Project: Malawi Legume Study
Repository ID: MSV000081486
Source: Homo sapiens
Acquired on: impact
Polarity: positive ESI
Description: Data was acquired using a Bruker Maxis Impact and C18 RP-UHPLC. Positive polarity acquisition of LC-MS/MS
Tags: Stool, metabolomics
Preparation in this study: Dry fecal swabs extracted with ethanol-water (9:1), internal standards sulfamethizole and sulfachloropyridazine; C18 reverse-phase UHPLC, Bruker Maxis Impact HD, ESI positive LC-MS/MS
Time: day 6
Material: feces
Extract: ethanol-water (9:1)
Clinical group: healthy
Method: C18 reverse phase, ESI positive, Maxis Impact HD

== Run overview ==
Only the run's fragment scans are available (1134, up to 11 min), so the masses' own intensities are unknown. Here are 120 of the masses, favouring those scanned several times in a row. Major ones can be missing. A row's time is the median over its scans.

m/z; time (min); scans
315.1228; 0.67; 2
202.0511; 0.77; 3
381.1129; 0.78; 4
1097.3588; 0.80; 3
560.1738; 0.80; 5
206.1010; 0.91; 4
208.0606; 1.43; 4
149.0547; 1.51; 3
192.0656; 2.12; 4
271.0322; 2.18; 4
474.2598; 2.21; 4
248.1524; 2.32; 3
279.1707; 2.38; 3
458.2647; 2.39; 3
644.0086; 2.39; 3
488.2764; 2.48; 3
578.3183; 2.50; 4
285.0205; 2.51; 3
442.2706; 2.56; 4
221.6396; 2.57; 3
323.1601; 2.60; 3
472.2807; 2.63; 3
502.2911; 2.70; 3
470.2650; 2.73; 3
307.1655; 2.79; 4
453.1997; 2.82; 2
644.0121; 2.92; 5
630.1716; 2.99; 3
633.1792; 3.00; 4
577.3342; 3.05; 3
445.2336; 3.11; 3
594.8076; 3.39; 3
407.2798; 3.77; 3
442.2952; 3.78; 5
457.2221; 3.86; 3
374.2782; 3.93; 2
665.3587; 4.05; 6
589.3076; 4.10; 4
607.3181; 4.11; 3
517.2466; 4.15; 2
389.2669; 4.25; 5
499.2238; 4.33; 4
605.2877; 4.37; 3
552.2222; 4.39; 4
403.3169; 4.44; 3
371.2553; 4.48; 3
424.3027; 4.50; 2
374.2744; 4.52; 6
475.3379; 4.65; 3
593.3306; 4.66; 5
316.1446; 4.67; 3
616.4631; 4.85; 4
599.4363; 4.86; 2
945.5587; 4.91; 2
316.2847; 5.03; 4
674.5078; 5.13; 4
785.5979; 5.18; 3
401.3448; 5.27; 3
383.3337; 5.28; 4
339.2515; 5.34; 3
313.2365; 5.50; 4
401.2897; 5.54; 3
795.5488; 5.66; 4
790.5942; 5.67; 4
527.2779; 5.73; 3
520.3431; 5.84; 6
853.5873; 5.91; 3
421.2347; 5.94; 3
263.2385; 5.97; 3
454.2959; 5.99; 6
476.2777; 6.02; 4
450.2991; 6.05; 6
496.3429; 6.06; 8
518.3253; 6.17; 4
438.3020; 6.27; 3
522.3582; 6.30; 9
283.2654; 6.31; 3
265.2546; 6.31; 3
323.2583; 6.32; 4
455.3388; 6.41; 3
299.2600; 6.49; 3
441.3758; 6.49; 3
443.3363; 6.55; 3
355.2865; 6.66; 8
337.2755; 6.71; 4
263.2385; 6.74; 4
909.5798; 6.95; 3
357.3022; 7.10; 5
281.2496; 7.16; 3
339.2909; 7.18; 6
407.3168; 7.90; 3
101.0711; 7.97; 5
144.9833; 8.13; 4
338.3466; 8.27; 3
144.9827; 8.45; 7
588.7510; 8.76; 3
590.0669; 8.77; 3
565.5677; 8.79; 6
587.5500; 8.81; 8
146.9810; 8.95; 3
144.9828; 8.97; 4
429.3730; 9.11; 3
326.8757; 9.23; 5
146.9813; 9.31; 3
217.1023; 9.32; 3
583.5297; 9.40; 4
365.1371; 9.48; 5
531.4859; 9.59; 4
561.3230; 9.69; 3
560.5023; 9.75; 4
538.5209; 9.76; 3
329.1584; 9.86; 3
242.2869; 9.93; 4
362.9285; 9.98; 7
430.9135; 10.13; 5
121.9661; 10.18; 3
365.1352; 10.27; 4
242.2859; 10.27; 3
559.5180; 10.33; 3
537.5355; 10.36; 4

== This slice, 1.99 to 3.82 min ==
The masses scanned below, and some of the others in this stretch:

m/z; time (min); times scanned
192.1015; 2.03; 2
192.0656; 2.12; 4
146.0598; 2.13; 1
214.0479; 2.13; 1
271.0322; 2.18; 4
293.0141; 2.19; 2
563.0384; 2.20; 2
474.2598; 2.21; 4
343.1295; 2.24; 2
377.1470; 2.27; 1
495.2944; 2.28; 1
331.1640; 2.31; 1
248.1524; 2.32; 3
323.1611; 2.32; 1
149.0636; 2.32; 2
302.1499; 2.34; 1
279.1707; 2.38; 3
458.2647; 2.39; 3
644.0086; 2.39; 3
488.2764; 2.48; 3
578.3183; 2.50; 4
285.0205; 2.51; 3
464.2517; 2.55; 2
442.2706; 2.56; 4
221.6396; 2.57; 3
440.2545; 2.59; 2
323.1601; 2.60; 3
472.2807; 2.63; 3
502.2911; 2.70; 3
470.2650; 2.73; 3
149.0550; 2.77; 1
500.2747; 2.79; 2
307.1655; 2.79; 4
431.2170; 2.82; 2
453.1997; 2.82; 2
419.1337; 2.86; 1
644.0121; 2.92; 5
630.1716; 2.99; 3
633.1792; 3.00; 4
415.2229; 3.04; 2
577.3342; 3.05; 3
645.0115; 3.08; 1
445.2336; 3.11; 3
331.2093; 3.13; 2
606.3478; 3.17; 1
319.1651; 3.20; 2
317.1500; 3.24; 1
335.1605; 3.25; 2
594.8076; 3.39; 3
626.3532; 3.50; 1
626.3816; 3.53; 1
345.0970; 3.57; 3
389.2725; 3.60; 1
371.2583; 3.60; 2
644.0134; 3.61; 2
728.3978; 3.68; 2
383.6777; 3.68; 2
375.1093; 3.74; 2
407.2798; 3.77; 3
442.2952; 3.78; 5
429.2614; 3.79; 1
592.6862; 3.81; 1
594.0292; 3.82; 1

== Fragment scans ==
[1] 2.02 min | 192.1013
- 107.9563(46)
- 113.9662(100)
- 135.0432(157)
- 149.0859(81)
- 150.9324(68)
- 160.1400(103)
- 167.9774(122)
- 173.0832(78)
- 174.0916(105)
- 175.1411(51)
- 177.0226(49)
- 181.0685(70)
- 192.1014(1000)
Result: Ion formula probably C11H14NO2+. This scan alone may not settle the call.

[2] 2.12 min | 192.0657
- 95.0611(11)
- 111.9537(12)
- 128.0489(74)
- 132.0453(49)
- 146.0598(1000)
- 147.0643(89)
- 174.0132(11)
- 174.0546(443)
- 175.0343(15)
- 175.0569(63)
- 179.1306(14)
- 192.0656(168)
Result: [M+H]+ of C10H9NO3, probably (2-oxo-2,3-dihydro-1H-indol-3-yl)acetic acid, O=C(O)CC1C(O)=Nc2ccccc21. Class: Indoles and derivatives.
Candidates for C10H9NO3 [M+H]+, with the chance of each:
(2-oxo-2,3-dihydro-1H-indol-3-yl)acetic acid, O=C(O)CC1C(O)=Nc2ccccc21, p=78%
4-hydroxy-1,2-dihydroquinoline-2-carboxylic acid, O=C(O)C1C=C(O)c2ccccc2N1, p=3%
not listed, p=19%
Peak assignments:
192.0656 precursor
174.0546 C10H8NO2+ (loss of H2O)
146.0598 C9H8NO+ (loss of CH2O2)
132.0453 C8H6NO+ from *C1C(O)=Nc2ccccc21
128.0489 C9H6N+ (loss of CH2O2 + H2O)

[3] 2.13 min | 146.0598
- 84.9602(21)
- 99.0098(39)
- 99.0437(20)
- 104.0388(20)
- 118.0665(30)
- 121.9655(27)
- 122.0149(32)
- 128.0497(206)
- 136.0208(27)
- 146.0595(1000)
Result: Ion formula probably C9H8NO+. This scan alone may not settle the call.
Peak assignments:
146.0595 precursor
128.0497 C9H6N+ (loss of H2O)
118.0665 C8H8N+ (loss of CO)

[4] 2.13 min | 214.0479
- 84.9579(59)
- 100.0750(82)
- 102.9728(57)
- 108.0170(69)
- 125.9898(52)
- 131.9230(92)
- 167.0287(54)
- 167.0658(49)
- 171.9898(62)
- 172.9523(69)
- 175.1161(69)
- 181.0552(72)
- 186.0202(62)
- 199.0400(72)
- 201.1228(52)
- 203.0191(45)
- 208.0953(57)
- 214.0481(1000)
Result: Appears at about the same time as scan 2, and together they fit one molecule, C10H9NO3, as [M+H]+ there and [M+Na]+ here. That would make the ion C10H9NNaO3+.

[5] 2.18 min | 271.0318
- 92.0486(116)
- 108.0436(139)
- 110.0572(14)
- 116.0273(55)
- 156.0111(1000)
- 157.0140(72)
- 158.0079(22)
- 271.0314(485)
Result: sulfamethizole, Cc1nnc(NS(=O)(=O)c2ccc(N)cc2)s1; C9H10N4O2S2, [M+H]+. No standard was run.
Candidates for C9H10N4O2S2 [M+H]+, with the chance of each:
sulfamethizole, Cc1nnc(NS(=O)(=O)c2ccc(N)cc2)s1, p=94%
not listed, p=6%
Peak assignments:
271.0314 precursor
156.0111 C6H6NO2S+ from *S(=O)(=O)c1ccc(N)cc1
116.0273 C3H6N3S+ (loss of C6H5NO2S)
108.0436 C6H6NO+ (loss of C3H5N3OS2)
92.0486 C6H6N+ from *c1ccc(N)cc1

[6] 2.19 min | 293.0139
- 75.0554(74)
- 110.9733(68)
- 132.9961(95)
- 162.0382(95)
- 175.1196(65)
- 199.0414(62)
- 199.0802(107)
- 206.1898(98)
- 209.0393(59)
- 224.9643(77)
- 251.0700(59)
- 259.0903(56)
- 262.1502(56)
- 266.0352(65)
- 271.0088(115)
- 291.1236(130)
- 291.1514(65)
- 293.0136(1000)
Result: Comes out with scan 5, and the two masses fit one molecule, C9H10N4O2S2, as [M+H]+ there and [M+Na]+ here. The ion is then C9H10N4NaO2S2+.

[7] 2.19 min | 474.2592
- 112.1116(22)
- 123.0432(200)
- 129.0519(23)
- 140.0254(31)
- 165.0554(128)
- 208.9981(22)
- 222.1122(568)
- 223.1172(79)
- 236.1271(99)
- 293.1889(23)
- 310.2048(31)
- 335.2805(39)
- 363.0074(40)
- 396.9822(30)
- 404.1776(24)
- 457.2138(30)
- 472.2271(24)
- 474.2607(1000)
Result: [M+H]+ of C25H35N3O6; a weak lead is Di-dihydrocaffeoyl spermidine, O=C(CCc1ccc(O)c(O)c1)NCCCCNCCCNC(=O)CCc1ccc(O)c(O)c1 or something close to it.
Candidates for C25H35N3O6 [M+H]+, with the chance of each:
Di-dihydrocaffeoyl spermidine, O=C(CCc1ccc(O)c(O)c1)NCCCCNCCCNC(=O)CCc1ccc(O)c(O)c1, p=44%
NCCCCN(CCCNC(=O)CCc1ccc(O)c(O)c1)C(=O)CCc1ccc(O)c(O)c1, p=5%
not listed, p=51%
Peak assignments:
474.2607 precursor
404.1776 C20H26N3O6+ (loss of C5H10)
236.1271 C13H18NO3+
222.1122 C12H16NO3+
165.0554 C9H9O3+
123.0432 C7H7O2+

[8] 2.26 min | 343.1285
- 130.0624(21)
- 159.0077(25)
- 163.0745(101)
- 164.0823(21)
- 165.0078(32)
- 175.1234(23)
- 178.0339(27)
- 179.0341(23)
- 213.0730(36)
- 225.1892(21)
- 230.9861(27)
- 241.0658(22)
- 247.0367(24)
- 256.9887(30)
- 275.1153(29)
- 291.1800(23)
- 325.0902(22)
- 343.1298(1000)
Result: Ion formula probably C18H19N2O5+. This scan alone may not settle the call.

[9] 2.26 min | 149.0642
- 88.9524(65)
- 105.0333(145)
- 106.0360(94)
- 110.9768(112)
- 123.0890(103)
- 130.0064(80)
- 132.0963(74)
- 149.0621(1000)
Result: Ion formula probably C6H13O2S+. This scan alone may not settle the call.

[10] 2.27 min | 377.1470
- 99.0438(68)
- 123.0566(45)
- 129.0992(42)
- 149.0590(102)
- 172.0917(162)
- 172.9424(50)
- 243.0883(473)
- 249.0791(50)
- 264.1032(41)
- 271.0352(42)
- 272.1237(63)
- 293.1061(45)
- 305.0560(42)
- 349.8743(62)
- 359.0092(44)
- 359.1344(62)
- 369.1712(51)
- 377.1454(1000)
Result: [M+H]+ of C17H20N4O6; best candidate, uncertain: Riboflavin, Cc1cc2nc3c(=O)[nH]c(=O)nc-3n(CC(O)C(O)C(O)CO)c2cc1C. Class: Pteridines and derivatives.
Candidates for C17H20N4O6 [M+H]+, with the chance of each:
Riboflavin, Cc1cc2nc3c(=O)[nH]c(=O)nc-3n(CC(O)C(O)C(O)CO)c2cc1C, p=56%
Cc1ccc2c(nc3c(=O)[nH]c(=O)nc-3n2CC(O)C(O)C(O)CO)c1C, p=9%
not listed, p=35%
Peak assignments:
377.1454 precursor
359.1344 C17H19N4O5+ (loss of H2O)
293.1061 C16H13N4O2+
272.1237 C11H18N3O5+ (loss of C6H3NO)
249.0791 C14H9N4O+
149.0590 C9H9O2+
123.0566 C6H7N2O+
99.0438 C5H7O2+

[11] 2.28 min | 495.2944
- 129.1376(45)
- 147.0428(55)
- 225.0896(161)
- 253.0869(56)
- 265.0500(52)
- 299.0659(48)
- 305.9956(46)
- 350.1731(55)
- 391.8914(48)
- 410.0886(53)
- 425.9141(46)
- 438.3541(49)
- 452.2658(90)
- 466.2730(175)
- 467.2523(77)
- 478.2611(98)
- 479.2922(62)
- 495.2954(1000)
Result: Ion formula probably C28H39N4O4+. This scan alone may not settle the call.

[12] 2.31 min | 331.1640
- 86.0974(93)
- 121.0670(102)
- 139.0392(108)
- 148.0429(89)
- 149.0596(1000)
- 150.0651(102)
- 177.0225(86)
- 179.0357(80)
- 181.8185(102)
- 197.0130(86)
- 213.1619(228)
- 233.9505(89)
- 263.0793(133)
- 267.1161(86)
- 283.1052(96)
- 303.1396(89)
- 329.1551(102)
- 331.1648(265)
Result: Ion C18H23N2O4+, likely [M+H]+ of C18H22N2O4; structure open. This scan alone may not settle the call.
Peak assignments:
331.1648 precursor
283.1052 C16H15N2O3+
179.0357 C9H7O4+ (loss of C9H16N2)
149.0596 C9H9O2+ (loss of C9H14N2O2)
139.0392 C7H7O3+ (loss of C11H16N2O)
86.0974 C5H12N+

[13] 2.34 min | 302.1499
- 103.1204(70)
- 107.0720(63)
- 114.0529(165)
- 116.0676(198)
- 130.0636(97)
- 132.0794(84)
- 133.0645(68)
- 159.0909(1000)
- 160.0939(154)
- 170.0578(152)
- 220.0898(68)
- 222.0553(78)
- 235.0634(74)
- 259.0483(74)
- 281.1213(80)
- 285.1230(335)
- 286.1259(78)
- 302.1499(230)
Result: [M+H]+ of C16H19N3O3; a weak lead is trp-pro, NC(Cc1c[nH]c2ccccc12)C(=O)N1CCCC1C(=O)O or something close to it. Class: Carboxylic acids and derivatives.
Peak assignments:
302.1499 precursor
285.1230 C16H17N2O3+ (loss of NH3)
170.0578 C6H8N3O3+ (loss of C10H12)
159.0909 C10H11N2+ (loss of C6H9NO3)
133.0645 C9H9O+ (loss of C7H11N3O2)
132.0794 C9H10N+ (loss of C7H10N2O3)
130.0636 C9H8N+ (loss of C7H12N2O3)
107.0720 C4H11O3+ (loss of C12H9N3)

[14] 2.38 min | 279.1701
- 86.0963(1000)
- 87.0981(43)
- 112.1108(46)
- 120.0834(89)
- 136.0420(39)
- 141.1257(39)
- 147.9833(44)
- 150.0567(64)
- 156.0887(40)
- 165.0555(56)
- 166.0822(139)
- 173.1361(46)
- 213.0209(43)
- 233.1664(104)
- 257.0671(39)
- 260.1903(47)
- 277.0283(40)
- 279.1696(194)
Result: Ion C15H23N2O3+, likely [M+H]+ of C15H22N2O3; structure open. Class: Carboxylic acids and derivatives.
Candidates for C15H22N2O3 [M+H]+, with the chance of each:
H-Leu-Phe-OH, CC(C)CC(N)C(=O)NC(Cc1ccccc1)C(=O)O, p=14%
H-Ile-Phe, CCC(C)C(N)C(=O)NC(Cc1ccccc1)C(=O)O, p=6%
tolycaine, CCN(CC)CC(=O)Nc1c(C)cccc1C(=O)OC, p=3%
not listed, p=77%
Peak assignments:
279.1696 precursor
233.1664 C14H21N2O+ (loss of CH2O2)
165.0555 C9H9O3+ (loss of C6H14N2)
150.0567 C8H8NO2+ (loss of C7H15NO)
112.1108 C7H14N+ (loss of C8H9NO3)
86.0963 C5H12N+ (loss of C10H11NO3)

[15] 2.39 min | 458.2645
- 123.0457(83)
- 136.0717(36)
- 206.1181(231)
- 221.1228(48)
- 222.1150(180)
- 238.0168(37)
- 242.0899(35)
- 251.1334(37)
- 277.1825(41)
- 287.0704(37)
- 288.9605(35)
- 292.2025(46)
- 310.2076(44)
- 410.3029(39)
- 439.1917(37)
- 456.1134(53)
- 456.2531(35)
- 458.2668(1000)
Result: Ion C25H36N3O5+, likely [M+H]+ of C25H35N3O5; structure open. Class: Phenols. This scan alone may not settle the call.
Candidates for C25H35N3O5 [M+H]+, with the chance of each:
O=C(CCc1ccc(O)c(O)c1)NCCCCNCCCNC(=O)CCc1cccc(O)c1 (in silico), p=13%
O=C(CCc1ccc(O)c(O)c1)NCCCCNCCCNC(=O)CCc1ccc(O)cc1 (in silico), p=3%
not listed, p=84%
Peak assignments:
458.2668 precursor
292.2025 C16H26N3O2+ (loss of C9H10O3)
206.1181 C12H16NO2+
136.0717 C3H10N3O3+
123.0457 C7H7O2+

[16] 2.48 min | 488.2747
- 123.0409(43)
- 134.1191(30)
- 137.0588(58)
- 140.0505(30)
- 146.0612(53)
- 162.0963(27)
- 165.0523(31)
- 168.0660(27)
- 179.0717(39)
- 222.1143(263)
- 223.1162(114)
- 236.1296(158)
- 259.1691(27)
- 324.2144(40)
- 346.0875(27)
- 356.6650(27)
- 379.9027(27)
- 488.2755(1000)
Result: Ion formula probably C26H38N3O6+.
Peak assignments:
488.2755 precursor
259.1691 C17H23O2+
236.1296 C13H18NO3+
222.1143 C12H16NO3+
179.0717 C10H11O3+
168.0660 C8H10NO3+
165.0523 C4H9N2O5+
146.0612 C9H8NO+
140.0505 C10H6N+
137.0588 C8H9O2+
134.1191 C6H16NO2+
123.0409 C2H7N2O4+

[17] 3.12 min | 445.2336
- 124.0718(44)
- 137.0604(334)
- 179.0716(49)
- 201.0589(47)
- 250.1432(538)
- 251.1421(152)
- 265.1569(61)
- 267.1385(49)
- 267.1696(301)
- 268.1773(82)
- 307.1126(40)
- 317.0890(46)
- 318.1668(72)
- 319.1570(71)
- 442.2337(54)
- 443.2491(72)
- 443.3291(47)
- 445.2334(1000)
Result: Ion formula probably C24H33N2O6+.
Candidates for C24H32N2O6 [M+H]+, with the chance of each:
JBIR-94, COc1cc(CCC(=O)NCCCCNC(=O)CCc2ccc(O)c(OC)c2)ccc1O, p=39%
not listed, p=61%
Peak assignments:
445.2334 precursor
318.1668 C18H24NO4+ (loss of C6H9NO2)
268.1773 C11H26NO6+ (loss of C13H7N)
267.1696 C14H23N2O3+ (loss of C10H10O3)
267.1385 C18H19O2+ (loss of C6H14N2O4)
251.1421 C18H19O+ (loss of C6H14N2O5)
250.1432 C14H20NO3+ (loss of C10H13NO3)
179.0716 C10H11O3+
137.0604 C8H9O2+

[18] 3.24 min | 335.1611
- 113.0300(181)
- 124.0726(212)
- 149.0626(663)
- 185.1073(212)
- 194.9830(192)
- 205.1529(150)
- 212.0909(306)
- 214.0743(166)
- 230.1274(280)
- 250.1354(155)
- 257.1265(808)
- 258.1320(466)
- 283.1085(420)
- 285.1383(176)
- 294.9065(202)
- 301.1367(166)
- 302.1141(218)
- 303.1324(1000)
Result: Ion C17H23N2O5+, likely [M+H]+ of C17H22N2O5; structure open. This scan alone may not settle the call.
Peak assignments:
303.1324 C16H19N2O4+ (loss of CH4O)
283.1085 C16H15N2O3+
258.1320 C12H20NO5+ (loss of C5H3N)
257.1265 C15H17N2O2+ (loss of C2H6O3)
212.0909 C10H14NO4+ (loss of C7H9NO)
185.1073 C12H13N2+ (loss of C5H10O5)

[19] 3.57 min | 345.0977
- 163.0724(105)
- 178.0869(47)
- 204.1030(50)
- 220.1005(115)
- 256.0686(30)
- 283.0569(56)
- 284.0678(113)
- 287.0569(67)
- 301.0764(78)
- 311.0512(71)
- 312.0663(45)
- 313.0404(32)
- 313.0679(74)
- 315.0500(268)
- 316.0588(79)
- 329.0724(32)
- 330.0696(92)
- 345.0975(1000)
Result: Ion C18H17O7+, likely [M+H]+ of C18H16O7; structure open. Class: Flavonoids.
Candidates for C18H16O7 [M+H]+, with the chance of each:
Cirsilineol, COc1cc(-c2cc(=O)c3c(O)c(OC)c(OC)cc3o2)ccc1O, p=10%
Eupatorin, COc1ccc(-c2cc(=O)c3c(O)c(OC)c(OC)cc3o2)cc1O, p=4%
COc1cc2oc(-c3c(O)cccc3OC)cc(=O)c2c(O)c1OC, p=3%
not listed, p=83%
Peak assignments:
345.0975 precursor
315.0500 C16H11O7+ (loss of C2H6)
313.0679 C17H13O6+ (loss of CH4O)
287.0569 C15H11O6+ (loss of C3H6O)
283.0569 C16H11O5+ (loss of C2H6O2)

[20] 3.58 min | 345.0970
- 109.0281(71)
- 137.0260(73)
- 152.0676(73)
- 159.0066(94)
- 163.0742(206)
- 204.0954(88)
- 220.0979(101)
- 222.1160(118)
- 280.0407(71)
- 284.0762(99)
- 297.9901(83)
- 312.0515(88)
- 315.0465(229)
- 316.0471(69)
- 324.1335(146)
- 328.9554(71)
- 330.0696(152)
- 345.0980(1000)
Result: Composition C18H17O7+; not identified further. This scan alone may not settle the call.

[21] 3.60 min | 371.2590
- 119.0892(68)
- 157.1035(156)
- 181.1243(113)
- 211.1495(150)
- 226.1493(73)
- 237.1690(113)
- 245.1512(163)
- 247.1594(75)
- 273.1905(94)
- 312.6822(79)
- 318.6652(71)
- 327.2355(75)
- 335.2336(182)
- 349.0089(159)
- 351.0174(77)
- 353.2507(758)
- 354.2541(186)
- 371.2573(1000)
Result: Ion formula probably C24H35O3+.
Peak assignments:
371.2573 precursor
353.2507 C24H33O2+ (loss of H2O)
335.2336 C24H31O+ (loss of 2 H2O)
327.2355 C22H31O2+ (loss of C2H4O)
245.1512 C16H21O2+ (loss of C8H14O)
211.1495 C16H19+ (loss of C8H16O3)
181.1243 C11H17O2+ (loss of C13H18O)

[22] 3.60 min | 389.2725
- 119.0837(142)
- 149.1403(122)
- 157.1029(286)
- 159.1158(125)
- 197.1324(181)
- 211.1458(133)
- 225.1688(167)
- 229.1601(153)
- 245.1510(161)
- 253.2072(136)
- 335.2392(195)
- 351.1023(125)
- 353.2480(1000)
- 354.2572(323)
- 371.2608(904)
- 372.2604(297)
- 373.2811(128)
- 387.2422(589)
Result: Ion formula probably C24H37O4+. Class: Steroids and steroid derivatives.
Candidates for C24H36O4 [M+H]+, with the chance of each:
3,12-Diketocholanic acid, CC(CCC(=O)O)C1CCC2C3CCC4CC(=O)CCC4(C)C3CC(=O)C12C, p=25%
not listed, p=75%
Peak assignments:
371.2608 C24H35O3+ (loss of H2O)
353.2480 C24H33O2+ (loss of 2 H2O)
335.2392 C24H31O+ (loss of 3 H2O)
245.1510 C16H21O2+ (loss of C8H16O2)
229.1601 C16H21O+ (loss of C8H16O3)
211.1458 C16H19+ (loss of C8H18O4)
197.1324 C15H17+ (loss of C9H20O4)
159.1158 C12H15+
157.1029 C12H13+
119.0837 C9H11+

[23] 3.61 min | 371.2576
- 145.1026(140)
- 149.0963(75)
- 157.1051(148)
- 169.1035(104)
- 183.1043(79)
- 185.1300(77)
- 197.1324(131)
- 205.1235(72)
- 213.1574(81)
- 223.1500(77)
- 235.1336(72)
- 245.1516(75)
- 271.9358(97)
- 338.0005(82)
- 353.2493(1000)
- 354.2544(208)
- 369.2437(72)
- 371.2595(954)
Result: Ion formula probably C24H35O3+.
Peak assignments:
371.2595 precursor
353.2493 C24H33O2+ (loss of H2O)
245.1516 C16H21O2+ (loss of C8H14O)
235.1336 C14H19O3+ (loss of C10H16)
223.1500 C17H19+ (loss of C7H16O3)
205.1235 C13H17O2+ (loss of C11H18O)
197.1324 C15H17+ (loss of C9H18O3)
149.0963 C10H13O+
145.1026 C11H13+

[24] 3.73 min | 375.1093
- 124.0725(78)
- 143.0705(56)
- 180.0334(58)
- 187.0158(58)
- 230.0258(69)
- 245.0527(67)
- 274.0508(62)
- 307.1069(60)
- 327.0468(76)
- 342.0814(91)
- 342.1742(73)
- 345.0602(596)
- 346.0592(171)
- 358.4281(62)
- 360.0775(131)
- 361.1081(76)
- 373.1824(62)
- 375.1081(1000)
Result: Ion formula probably C19H19O8+.

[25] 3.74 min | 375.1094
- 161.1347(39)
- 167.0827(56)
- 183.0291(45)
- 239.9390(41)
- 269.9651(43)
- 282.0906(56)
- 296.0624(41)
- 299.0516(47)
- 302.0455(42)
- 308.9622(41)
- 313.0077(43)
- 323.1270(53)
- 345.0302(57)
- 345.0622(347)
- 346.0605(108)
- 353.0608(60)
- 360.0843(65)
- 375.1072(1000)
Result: Ion formula probably C19H19O8+. This scan alone may not settle the call.

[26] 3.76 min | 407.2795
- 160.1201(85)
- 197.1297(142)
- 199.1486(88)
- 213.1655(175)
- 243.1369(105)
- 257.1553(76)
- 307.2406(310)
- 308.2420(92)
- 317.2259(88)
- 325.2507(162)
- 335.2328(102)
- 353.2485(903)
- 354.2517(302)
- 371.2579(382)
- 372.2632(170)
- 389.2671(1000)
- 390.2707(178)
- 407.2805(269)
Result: [M+H]+ of C24H38O5; best candidate, uncertain: 3-alpha-7-beta-12-keto, CC(CCC(=O)O)C1CCC2C3C(O)CC4CC(O)CCC4(C)C3CC(=O)C12C. Class: Steroids and steroid derivatives.
Candidates for C24H38O5 [M+H]+, with the chance of each:
3-alpha-7-beta-12-keto, CC(CCC(=O)O)C1CCC2C3C(O)CC4CC(O)CCC4(C)C3CC(=O)C12C, p=55%
3alpha,12beta-Dihydroxy-11-oxo-5beta-cholan-24-oic Acid, CC(CCC(=O)O)C1CCC2C3CCC4CC(O)CCC4(C)C3C(=O)C(O)C12C, p=5%
CC(CCC(=O)O)C1CC(=O)C2C3CCC4CC(O)CCC4(C)C3CC(O)C12C, p=4%
not listed, p=36%
Peak assignments:
407.2805 precursor
389.2671 C24H37O4+ (loss of H2O)
371.2579 C24H35O3+ (loss of 2 H2O)
353.2485 C24H33O2+ (loss of 3 H2O)
325.2507 C23H33O+
317.2259 C24H29+
307.2406 C23H31+
213.1655 C16H21+ (loss of C8H18O5)
199.1486 C15H19+

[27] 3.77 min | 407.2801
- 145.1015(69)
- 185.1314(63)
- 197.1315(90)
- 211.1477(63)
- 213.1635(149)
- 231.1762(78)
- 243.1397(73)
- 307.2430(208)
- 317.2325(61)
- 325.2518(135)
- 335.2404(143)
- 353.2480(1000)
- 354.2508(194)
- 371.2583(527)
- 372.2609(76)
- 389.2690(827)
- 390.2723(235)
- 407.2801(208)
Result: [M+H]+ of C24H38O5; best candidate, uncertain: 3-alpha-7-beta-12-keto, CC(CCC(=O)O)C1CCC2C3C(O)CC4CC(O)CCC4(C)C3CC(=O)C12C. Class: Steroids and steroid derivatives.
Candidates for C24H38O5 [M+H]+, with the chance of each:
3-alpha-7-beta-12-keto, CC(CCC(=O)O)C1CCC2C3C(O)CC4CC(O)CCC4(C)C3CC(=O)C12C, p=56%
3alpha,12beta-Dihydroxy-11-oxo-5beta-cholan-24-oic Acid, CC(CCC(=O)O)C1CCC2C3CCC4CC(O)CCC4(C)C3C(=O)C(O)C12C, p=5%
CC(CCC(=O)O)C1CC(=O)C2C3CCC4CC(O)CCC4(C)C3CC(O)C12C, p=4%
not listed, p=35%
Peak assignments:
407.2801 precursor
389.2690 C24H37O4+ (loss of H2O)
371.2583 C24H35O3+ (loss of 2 H2O)
353.2480 C24H33O2+ (loss of 3 H2O)
335.2404 C24H31O+
325.2518 C23H33O+
317.2325 C17H33O5+ (loss of C7H6)
307.2430 C23H31+
231.1762 C16H23O+ (loss of C8H16O4)
213.1635 C16H21+ (loss of C8H18O5)
211.1477 C16H19+
197.1315 C15H17+
185.1314 C14H17+
145.1015 C11H13+

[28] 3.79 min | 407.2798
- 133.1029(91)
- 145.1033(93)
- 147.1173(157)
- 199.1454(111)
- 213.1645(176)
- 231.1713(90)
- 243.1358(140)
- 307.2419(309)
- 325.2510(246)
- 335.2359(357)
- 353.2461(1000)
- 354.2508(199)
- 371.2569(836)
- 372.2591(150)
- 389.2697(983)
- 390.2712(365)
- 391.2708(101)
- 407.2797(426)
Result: [M+H]+ of C24H38O5; best candidate, uncertain: 3-alpha-7-beta-12-keto, CC(CCC(=O)O)C1CCC2C3C(O)CC4CC(O)CCC4(C)C3CC(=O)C12C. Class: Steroids and steroid derivatives.
Candidates for C24H38O5 [M+H]+, with the chance of each:
3-alpha-7-beta-12-keto, CC(CCC(=O)O)C1CCC2C3C(O)CC4CC(O)CCC4(C)C3CC(=O)C12C, p=55%
3alpha,12beta-Dihydroxy-11-oxo-5beta-cholan-24-oic Acid, CC(CCC(=O)O)C1CCC2C3CCC4CC(O)CCC4(C)C3C(=O)C(O)C12C, p=5%
CC(CCC(=O)O)C1CC(=O)C2C3CCC4CC(O)CCC4(C)C3CC(O)C12C, p=4%
not listed, p=36%
Peak assignments:
407.2797 precursor
389.2697 C24H37O4+ (loss of H2O)
371.2569 C24H35O3+ (loss of 2 H2O)
353.2461 C24H33O2+ (loss of 3 H2O)
335.2359 C24H31O+
325.2510 C23H33O+
307.2419 C23H31+
213.1645 C16H21+ (loss of C8H18O5)
147.1173 C11H15+
133.1029 C10H13+

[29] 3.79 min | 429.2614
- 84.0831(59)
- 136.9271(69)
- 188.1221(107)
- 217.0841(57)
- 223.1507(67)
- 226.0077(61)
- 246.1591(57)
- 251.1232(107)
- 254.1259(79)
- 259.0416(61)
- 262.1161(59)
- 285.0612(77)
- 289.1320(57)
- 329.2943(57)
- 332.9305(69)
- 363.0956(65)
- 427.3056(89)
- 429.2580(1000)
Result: Appears at about the same time as scan 26, and together they fit one molecule, C24H38O5, as [M+H]+ there and [M+Na]+ here. The ion is then C24H38NaO5+.

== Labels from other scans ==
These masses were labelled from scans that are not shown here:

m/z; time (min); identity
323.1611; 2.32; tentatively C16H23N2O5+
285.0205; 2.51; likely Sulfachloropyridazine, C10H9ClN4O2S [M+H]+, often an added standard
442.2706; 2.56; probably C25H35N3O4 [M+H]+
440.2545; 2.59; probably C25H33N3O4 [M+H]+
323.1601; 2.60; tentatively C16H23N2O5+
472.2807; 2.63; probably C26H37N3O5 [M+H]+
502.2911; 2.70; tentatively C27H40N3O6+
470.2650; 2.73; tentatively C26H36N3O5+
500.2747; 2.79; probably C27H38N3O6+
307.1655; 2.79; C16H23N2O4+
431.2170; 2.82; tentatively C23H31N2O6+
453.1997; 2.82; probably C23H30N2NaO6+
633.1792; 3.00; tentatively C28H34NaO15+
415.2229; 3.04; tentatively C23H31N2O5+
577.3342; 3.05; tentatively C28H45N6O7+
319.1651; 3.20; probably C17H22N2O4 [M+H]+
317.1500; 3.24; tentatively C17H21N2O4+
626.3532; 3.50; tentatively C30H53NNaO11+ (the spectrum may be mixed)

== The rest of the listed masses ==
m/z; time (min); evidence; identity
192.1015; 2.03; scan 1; tentatively C11H14NO2+
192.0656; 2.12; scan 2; likely (2-oxo-2,3-dihydro-1H-indol-3-yl)acetic acid, C10H9NO3 [M+H]+
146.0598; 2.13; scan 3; tentatively C9H8NO+
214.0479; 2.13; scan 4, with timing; probably [M+Na]+ of the molecule that gives 192.0656 (likely (2-oxo-2,3-dihydro-1H-indol-3-yl)acetic acid)
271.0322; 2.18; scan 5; sulfamethizole, C9H10N4O2S2 [M+H]+, often an added standard
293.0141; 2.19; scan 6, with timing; probably [M+Na]+ of the molecule that gives 271.0322 (sulfamethizole), often an added standard
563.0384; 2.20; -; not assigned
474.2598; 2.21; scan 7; tentatively Di-dihydrocaffeoyl spermidine or an isomer, C25H35N3O6 [M+H]+
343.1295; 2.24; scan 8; tentatively C18H19N2O5+
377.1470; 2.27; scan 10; tentatively Riboflavin, C17H20N4O6 [M+H]+
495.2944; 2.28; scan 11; tentatively C28H39N4O4+
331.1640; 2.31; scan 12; probably C18H22N2O4 [M+H]+
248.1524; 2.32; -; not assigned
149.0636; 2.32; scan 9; tentatively C6H13O2S+
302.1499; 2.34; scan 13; tentatively trp-pro or an isomer, C16H19N3O3 [M+H]+
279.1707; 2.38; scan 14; probably C15H22N2O3 [M+H]+
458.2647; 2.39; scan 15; probably C25H35N3O5 [M+H]+
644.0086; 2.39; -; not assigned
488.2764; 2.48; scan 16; tentatively C26H38N3O6+
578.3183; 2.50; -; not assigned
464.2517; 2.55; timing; probably [M+Na]+ of the molecule that gives 442.2706 (C25H35N3O4)
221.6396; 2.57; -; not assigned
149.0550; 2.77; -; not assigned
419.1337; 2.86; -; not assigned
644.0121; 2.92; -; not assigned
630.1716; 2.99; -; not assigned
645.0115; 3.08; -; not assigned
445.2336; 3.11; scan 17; tentatively C24H33N2O6+
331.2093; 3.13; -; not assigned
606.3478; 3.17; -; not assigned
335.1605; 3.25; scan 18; probably C17H22N2O5 [M+H]+
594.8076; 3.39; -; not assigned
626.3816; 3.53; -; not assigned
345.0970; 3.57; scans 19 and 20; probably C18H16O7 [M+H]+
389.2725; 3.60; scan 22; tentatively C24H37O4+
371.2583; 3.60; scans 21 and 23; tentatively C24H35O3+
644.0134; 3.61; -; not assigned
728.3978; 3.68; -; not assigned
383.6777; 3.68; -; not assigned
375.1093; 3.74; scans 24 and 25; tentatively C19H19O8+
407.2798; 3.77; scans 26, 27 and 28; tentatively 3-alpha-7-beta-12-keto, C24H38O5 [M+H]+
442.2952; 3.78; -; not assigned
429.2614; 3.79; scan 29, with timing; probably [M+Na]+ of the molecule that gives 407.2798 (tentatively 3-alpha-7-beta-12-keto)
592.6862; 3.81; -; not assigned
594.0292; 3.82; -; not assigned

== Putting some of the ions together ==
- At 2.12 min, 2 masses probably come from one molecule, likely (2-oxo-2,3-dihydro-1H-indol-3-yl)acetic acid (C10H9NO3): 192.0656 [M+H]+ and 214.0479 [M+Na]+.
- At 2.18 min, 2 masses probably come from one molecule, sulfamethizole (C9H10N4O2S2), often an added standard: 271.0322 [M+H]+ and 293.0141 [M+Na]+.
- At 2.56 min, 2 masses probably come from one molecule, C25H35N3O4: 442.2706 [M+H]+ and 464.2517 [M+Na]+.
- At 3.77 min, 2 masses probably come from one molecule, tentatively 3-alpha-7-beta-12-keto (C24H38O5): 407.2798 [M+H]+ and 429.2614 [M+Na]+.